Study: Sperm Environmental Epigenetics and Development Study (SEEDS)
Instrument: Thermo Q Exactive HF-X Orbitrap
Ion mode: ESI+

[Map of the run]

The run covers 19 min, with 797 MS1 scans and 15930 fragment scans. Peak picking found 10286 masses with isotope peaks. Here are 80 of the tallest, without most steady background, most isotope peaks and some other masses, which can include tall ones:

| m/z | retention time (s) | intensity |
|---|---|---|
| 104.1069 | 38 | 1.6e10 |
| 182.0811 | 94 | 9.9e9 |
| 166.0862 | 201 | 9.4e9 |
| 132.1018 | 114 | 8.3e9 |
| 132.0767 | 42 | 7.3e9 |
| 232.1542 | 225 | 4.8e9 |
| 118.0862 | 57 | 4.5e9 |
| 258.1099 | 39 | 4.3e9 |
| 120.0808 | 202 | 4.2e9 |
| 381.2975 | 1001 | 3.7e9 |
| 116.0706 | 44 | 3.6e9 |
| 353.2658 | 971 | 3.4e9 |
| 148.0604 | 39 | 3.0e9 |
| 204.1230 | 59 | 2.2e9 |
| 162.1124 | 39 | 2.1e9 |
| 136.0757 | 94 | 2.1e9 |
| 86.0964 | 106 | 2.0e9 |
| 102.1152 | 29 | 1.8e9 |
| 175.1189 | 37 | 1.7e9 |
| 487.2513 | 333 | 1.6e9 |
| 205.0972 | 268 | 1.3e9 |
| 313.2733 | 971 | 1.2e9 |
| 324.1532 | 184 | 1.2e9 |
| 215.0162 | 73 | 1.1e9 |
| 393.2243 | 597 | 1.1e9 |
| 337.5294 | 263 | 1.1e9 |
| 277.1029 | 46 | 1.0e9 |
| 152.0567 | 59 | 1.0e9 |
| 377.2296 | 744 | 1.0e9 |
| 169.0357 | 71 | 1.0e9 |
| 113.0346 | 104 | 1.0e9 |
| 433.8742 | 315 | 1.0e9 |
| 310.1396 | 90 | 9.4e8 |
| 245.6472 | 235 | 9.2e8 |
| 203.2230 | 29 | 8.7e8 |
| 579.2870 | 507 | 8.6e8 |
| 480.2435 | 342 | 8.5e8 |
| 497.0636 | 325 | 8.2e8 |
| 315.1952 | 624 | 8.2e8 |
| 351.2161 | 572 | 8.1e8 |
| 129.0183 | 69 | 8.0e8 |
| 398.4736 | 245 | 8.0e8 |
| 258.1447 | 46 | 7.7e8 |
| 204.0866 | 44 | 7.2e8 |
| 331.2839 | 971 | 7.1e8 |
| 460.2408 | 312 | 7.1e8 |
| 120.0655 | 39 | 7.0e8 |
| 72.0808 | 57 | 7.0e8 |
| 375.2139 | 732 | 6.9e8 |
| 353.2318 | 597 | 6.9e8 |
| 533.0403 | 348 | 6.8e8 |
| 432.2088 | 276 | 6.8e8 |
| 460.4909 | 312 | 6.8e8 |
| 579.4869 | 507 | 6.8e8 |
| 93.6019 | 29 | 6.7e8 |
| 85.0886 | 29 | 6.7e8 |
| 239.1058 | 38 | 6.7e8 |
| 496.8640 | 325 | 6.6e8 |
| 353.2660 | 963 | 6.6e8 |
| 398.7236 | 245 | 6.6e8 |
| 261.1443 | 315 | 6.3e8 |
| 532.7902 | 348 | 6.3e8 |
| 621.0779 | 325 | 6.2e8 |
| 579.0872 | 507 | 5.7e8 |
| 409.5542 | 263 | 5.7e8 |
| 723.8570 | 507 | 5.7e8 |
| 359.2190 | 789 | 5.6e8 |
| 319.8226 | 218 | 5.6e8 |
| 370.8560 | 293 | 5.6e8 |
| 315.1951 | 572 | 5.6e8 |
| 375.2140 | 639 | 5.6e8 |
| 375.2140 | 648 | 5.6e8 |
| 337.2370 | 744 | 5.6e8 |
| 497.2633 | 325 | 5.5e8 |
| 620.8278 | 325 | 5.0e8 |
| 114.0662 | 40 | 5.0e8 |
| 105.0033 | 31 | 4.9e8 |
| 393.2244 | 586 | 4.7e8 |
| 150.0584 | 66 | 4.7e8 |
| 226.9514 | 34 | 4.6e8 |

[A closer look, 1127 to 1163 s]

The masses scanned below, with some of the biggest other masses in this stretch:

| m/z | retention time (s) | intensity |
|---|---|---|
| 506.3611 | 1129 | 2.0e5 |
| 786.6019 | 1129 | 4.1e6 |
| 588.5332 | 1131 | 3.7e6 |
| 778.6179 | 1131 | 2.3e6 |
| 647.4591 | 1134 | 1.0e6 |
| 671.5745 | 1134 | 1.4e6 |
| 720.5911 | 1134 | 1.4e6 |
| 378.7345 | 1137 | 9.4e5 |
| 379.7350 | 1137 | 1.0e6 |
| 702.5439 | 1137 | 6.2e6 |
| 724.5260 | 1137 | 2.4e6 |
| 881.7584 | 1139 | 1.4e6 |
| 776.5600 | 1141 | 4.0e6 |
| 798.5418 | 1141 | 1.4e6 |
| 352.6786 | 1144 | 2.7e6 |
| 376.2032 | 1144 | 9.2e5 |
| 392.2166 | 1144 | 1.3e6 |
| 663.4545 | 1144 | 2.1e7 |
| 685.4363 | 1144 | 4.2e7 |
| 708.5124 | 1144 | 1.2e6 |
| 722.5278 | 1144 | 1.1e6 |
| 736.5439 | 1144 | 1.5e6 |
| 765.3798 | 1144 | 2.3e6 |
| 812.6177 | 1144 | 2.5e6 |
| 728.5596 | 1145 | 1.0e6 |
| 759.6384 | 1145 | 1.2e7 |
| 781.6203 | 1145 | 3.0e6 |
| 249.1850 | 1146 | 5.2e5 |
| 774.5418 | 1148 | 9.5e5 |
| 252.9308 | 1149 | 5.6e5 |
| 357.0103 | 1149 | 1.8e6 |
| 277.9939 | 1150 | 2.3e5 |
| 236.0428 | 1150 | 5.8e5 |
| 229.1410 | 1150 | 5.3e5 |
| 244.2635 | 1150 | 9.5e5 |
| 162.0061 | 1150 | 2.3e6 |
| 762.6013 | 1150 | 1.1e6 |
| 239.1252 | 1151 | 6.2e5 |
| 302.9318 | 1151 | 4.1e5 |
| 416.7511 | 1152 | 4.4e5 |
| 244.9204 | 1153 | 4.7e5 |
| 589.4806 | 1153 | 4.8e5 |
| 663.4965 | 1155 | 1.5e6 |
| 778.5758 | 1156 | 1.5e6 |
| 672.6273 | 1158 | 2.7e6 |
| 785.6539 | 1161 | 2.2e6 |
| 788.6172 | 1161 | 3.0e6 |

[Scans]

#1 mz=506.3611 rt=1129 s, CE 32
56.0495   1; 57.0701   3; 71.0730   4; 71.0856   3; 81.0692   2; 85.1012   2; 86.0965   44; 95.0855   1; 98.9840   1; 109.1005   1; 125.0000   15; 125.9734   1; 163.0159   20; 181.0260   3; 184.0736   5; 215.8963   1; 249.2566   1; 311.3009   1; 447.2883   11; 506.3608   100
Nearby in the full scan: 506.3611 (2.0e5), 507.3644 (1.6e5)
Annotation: Neutral losses: C3H9N to 447.2883. By mass alone: 86.0965 C5H12N+, 71.0856 C5H11+, 57.0701 C4H9+. No formula scored well. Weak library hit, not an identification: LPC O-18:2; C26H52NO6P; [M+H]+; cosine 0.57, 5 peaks.

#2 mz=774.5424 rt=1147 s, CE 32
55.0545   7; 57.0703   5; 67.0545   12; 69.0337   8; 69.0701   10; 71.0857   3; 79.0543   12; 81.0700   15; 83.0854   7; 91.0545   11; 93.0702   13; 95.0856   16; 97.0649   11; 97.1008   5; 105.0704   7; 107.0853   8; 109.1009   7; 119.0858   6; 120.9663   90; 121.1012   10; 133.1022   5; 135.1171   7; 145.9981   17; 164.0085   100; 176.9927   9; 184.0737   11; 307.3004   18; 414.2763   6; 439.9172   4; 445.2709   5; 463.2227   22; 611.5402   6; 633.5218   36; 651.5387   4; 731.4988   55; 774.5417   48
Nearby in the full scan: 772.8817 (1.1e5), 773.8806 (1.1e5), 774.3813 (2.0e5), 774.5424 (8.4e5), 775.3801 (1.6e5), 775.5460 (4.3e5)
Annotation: Tentative composition C43H78NNaO7P+. This ion alone may not settle the call.
Fragment ions:
  774.5417 = precursor
  731.4988 = C41H73NaO7P+ (loss of C2H5N)
  633.5218 = C41H70NaO3+
  611.5402 = C41H71O3+
  463.2227 = C23H37NaO6P+
  307.3004 = C21H39O+
  176.9927 = C3H7NaO5P+
  164.0085 = C2H8NNaO4P+
  145.9981 = C2H6NNaO3P+
  135.1171 = C10H15+
  133.1022 = C10H13+
  121.1012 = C9H13+
  119.0858 = C9H11+
  109.1009 = C8H13+
  107.0853 = C8H11+
  105.0704 = C8H9+
  97.1008 = C7H13+
  97.0649 = C6H9O+
  95.0856 = C7H11+
  93.0702 = C7H9+
  91.0545 = C7H7+
  83.0854 = C6H11+
  81.0700 = C6H9+
  79.0543 = C6H7+
  69.0701 = C5H9+
  69.0337 = C4H5O+
  67.0545 = C5H7+
  57.0703 = C4H9+
  55.0545 = C4H7+

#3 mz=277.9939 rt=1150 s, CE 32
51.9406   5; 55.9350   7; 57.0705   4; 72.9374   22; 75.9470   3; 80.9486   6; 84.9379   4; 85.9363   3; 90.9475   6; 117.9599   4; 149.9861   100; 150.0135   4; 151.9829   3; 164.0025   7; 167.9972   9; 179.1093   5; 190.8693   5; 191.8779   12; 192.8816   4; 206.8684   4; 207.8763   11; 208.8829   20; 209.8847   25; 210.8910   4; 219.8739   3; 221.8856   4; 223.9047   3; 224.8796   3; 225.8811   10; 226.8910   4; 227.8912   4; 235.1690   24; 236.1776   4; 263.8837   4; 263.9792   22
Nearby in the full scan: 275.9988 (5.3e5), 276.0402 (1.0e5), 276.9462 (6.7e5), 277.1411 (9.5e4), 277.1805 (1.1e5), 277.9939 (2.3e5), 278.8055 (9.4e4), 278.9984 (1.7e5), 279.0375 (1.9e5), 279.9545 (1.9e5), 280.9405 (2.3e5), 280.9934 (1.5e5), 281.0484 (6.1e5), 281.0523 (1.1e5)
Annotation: Reads as inorganic or metal-containing ion.

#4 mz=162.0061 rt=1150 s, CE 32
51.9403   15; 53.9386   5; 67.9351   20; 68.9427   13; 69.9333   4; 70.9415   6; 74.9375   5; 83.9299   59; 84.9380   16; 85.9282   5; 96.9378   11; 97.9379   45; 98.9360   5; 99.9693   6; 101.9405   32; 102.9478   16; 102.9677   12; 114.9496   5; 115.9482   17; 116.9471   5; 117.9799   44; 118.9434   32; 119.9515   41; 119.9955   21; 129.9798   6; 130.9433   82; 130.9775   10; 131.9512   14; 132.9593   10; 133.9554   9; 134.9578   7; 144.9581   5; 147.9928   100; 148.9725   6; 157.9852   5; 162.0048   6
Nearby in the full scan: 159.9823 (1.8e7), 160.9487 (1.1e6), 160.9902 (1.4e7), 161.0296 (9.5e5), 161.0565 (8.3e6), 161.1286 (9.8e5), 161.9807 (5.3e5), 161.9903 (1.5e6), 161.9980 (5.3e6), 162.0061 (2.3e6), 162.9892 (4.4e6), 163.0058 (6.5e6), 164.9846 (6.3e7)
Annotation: Reads as inorganic or metal-containing ion. The spectrum may be mixed.

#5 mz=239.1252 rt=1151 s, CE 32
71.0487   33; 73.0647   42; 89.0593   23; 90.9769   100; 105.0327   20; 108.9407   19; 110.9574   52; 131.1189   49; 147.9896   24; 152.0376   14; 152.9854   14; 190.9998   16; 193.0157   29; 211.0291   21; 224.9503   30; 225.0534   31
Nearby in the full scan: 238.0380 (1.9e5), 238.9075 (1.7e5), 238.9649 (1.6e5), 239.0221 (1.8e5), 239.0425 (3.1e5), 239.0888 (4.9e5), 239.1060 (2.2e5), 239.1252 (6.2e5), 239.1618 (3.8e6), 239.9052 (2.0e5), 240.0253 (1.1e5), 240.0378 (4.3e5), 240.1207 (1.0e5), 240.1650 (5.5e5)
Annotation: By mass alone: 89.0593 C4H9O2+, 73.0647 C4H9O+. Possible markers: 89.0593 (polyethylene glycol unit). No formula scored well. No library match. The spectrum may be mixed.

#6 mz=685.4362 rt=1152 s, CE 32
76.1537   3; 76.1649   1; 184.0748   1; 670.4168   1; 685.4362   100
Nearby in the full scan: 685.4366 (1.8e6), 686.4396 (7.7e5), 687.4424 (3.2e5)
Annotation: Composition C42H63NaO4P+; not identified further. This ion alone may not settle the call.

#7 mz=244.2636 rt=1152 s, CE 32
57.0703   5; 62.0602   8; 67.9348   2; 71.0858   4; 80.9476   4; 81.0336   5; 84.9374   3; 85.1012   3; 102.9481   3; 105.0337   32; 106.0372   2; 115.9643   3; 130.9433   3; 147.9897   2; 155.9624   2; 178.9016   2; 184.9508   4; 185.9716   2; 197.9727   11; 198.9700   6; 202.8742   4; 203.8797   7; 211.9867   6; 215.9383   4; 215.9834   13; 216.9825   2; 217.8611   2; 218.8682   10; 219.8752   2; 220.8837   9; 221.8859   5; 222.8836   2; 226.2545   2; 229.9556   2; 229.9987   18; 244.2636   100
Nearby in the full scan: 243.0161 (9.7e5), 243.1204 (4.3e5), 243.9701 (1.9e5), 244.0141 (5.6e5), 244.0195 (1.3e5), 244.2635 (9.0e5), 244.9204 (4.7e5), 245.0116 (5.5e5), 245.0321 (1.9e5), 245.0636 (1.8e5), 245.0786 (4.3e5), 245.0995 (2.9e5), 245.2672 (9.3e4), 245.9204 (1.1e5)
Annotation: Ion C15H34NO+, likely [M+H]+ of C15H33NO; structure open. The spectrum may be mixed.

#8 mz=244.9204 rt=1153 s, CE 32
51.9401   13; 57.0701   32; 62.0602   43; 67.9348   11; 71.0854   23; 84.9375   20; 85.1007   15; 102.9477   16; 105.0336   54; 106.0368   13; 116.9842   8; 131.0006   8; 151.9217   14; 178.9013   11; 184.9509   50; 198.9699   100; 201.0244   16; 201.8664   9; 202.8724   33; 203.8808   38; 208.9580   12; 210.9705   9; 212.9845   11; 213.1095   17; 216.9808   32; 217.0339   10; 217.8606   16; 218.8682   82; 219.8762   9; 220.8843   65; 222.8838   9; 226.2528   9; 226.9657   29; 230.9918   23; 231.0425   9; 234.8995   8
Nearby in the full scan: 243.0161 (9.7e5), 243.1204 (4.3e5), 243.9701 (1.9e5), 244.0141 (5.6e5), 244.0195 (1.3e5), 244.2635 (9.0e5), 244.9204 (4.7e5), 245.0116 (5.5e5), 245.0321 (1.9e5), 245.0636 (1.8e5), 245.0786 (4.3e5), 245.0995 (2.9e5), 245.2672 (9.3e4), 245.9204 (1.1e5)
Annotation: Reads as inorganic or metal-containing ion. The spectrum may be mixed.

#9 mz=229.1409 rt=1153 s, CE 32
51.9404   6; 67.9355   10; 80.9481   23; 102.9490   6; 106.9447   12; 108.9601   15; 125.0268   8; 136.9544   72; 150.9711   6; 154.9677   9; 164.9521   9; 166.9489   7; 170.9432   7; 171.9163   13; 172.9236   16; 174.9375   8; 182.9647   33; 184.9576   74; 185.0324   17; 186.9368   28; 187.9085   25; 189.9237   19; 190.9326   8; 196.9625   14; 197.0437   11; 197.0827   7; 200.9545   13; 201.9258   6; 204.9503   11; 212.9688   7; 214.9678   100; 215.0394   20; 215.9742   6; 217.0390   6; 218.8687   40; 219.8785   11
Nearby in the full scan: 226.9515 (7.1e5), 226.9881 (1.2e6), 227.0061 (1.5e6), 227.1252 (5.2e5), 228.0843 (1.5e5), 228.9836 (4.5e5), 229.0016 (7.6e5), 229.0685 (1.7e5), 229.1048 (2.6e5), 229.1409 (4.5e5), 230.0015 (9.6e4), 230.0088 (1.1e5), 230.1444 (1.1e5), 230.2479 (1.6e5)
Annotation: Reads as inorganic or metal-containing ion. The spectrum may be mixed.

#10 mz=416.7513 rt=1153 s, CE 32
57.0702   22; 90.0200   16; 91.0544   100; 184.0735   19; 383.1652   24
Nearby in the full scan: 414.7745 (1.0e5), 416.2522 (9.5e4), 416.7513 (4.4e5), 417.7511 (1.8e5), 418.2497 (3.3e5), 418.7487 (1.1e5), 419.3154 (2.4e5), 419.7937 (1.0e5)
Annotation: By mass alone: 91.0544 C7H7+, 57.0702 C4H9+. Possible markers: 91.0544 (benzyl or tropylium). No formula scored well. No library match.

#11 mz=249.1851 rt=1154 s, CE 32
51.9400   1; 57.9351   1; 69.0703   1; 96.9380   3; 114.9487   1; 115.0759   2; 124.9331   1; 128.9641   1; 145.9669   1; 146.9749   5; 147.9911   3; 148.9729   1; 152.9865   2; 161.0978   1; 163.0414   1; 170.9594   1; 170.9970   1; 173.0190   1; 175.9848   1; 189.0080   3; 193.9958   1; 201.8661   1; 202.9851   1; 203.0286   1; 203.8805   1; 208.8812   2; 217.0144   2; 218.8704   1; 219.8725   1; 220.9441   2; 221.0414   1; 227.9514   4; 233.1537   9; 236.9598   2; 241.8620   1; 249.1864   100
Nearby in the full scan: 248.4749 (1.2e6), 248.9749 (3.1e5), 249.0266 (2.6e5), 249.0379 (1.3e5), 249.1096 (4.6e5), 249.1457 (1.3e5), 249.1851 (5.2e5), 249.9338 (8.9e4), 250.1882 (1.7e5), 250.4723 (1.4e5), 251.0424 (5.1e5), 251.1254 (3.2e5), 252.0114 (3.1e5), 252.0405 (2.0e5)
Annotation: By mass alone: 115.0759 C6H11O2+, 69.0703 C5H9+. No formula scored well. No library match. The spectrum may be mixed.

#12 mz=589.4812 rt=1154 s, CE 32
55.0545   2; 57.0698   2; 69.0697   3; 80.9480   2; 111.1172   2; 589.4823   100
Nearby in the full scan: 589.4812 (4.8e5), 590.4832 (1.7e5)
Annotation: Tentative composition C35H66NaO5+.
Fragment ions:
  589.4823 = precursor
  111.1172 = C8H15+
  69.0697 = C5H9+
  57.0698 = C4H9+
  55.0545 = C4H7+

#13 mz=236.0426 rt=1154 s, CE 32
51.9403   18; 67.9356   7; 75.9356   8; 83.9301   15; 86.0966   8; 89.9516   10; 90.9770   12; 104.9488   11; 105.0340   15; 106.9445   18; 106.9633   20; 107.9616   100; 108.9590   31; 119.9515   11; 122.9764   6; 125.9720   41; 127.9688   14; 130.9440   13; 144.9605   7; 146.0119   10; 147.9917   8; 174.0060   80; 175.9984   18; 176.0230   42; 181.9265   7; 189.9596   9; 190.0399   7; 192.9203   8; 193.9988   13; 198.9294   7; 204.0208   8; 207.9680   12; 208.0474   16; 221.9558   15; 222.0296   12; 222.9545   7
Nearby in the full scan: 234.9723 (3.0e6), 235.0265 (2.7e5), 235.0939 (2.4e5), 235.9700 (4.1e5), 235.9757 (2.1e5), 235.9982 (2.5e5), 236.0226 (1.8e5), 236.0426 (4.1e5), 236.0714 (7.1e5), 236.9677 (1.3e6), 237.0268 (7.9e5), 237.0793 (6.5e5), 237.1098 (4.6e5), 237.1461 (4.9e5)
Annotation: Reads as inorganic or metal-containing ion. The spectrum may be mixed.

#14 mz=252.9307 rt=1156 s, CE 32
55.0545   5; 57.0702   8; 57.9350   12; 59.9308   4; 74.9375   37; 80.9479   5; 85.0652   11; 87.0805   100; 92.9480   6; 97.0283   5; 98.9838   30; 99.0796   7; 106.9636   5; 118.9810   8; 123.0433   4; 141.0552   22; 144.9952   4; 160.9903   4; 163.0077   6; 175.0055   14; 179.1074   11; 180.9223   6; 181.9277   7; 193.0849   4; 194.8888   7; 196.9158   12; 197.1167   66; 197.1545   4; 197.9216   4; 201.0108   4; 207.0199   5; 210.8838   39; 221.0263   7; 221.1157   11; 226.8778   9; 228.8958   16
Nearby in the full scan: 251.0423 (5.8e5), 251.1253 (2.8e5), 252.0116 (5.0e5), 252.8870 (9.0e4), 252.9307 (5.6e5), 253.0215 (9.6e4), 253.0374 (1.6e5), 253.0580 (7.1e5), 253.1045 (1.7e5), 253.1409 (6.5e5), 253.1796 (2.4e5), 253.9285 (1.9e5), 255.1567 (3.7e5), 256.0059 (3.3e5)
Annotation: Neutral losses: C3H6 to 210.8838. No formula scored well. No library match. The spectrum may be mixed.

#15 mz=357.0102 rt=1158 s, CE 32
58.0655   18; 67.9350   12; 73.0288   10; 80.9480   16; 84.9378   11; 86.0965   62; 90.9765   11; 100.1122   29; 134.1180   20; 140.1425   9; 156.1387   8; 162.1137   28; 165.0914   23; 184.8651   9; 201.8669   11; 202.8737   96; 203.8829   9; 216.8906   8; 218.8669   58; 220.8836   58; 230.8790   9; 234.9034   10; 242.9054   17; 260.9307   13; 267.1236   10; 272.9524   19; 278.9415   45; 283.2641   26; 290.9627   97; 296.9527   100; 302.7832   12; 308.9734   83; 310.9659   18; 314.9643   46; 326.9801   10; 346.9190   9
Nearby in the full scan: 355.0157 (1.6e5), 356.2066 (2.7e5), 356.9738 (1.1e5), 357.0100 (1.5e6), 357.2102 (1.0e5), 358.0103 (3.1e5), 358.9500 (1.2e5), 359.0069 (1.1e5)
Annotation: Reads as inorganic or metal-containing ion.

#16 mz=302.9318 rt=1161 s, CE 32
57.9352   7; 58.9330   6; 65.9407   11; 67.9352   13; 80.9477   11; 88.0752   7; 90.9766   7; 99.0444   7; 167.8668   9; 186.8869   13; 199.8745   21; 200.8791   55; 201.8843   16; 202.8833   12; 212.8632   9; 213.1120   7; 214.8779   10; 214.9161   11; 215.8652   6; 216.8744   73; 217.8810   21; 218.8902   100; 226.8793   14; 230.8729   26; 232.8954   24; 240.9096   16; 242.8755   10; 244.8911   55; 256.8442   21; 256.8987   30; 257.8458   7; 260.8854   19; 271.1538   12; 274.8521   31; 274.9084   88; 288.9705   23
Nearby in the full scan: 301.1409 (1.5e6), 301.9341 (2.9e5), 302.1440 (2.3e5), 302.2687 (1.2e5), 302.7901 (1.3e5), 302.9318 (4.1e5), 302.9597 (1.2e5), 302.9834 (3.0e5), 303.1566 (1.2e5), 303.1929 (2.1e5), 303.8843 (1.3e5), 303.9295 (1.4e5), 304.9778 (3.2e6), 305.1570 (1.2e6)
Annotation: Reads as inorganic or metal-containing ion. The spectrum may be mixed.

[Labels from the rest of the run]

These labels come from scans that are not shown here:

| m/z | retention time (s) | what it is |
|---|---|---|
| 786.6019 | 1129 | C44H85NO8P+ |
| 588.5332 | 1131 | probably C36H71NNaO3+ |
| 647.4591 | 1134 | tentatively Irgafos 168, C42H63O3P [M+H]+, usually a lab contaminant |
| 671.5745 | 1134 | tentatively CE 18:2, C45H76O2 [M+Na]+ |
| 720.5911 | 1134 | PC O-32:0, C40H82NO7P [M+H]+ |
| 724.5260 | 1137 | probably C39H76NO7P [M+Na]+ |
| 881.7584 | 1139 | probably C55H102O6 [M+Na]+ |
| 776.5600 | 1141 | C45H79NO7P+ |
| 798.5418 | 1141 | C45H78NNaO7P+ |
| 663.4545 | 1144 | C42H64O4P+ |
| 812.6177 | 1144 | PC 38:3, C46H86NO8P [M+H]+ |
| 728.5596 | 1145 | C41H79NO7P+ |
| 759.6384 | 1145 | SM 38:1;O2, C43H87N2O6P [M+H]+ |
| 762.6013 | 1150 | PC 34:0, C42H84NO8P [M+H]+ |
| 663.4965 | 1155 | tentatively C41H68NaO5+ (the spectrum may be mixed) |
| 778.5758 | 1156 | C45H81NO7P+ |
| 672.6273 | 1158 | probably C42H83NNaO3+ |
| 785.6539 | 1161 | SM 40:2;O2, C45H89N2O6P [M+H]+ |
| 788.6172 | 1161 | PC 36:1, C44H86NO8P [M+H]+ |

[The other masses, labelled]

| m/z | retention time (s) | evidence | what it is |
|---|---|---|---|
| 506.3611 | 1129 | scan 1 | unknown |
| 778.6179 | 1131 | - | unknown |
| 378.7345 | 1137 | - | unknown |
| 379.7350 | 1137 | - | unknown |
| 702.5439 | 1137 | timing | probably [M+H]+ of the molecule that gives 724.5260 (C39H76NO7P) |
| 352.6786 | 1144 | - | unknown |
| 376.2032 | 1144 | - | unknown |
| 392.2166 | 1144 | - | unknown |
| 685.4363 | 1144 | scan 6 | probably C42H63NaO4P+ |
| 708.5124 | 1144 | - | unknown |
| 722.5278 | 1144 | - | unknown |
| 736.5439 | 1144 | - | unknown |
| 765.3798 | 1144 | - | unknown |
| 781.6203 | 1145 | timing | probably [M+Na]+ of the molecule that gives 759.6384 (SM 38:1;O2) |
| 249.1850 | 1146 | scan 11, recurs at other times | unknown (perhaps background, or a peak's tail) |
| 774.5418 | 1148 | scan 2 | tentatively C43H78NNaO7P+ |
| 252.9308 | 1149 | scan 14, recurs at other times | unknown (perhaps background, or a peak's tail) |
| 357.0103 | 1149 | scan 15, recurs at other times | probably an inorganic or metal-containing ion (perhaps background, or a peak's tail) |
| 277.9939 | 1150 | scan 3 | probably an inorganic or metal-containing ion |
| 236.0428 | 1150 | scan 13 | probably an inorganic or metal-containing ion |
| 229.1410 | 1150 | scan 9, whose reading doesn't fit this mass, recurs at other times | unknown (perhaps background, or a peak's tail) |
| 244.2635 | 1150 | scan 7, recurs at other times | probably C15H33NO [M+H]+ (the spectrum may be mixed) (perhaps background, or a peak's tail) |
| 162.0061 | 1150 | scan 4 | probably an inorganic or metal-containing ion |
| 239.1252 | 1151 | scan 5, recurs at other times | unknown (perhaps background, or a peak's tail) |
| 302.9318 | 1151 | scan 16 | probably an inorganic or metal-containing ion |
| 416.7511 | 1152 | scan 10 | unknown |
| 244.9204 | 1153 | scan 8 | probably an inorganic or metal-containing ion |
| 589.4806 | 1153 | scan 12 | tentatively C35H66NaO5+ |

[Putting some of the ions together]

- At 1137 s, 2 masses probably come from one molecule, C39H76NO7P: 724.5260 [M+Na]+ and 702.5439 [M+H]+.
- At 1145 s, 2 masses probably come from one molecule, SM 38:1;O2 (C43H87N2O6P): 759.6384 [M+H]+ and 781.6203 [M+Na]+.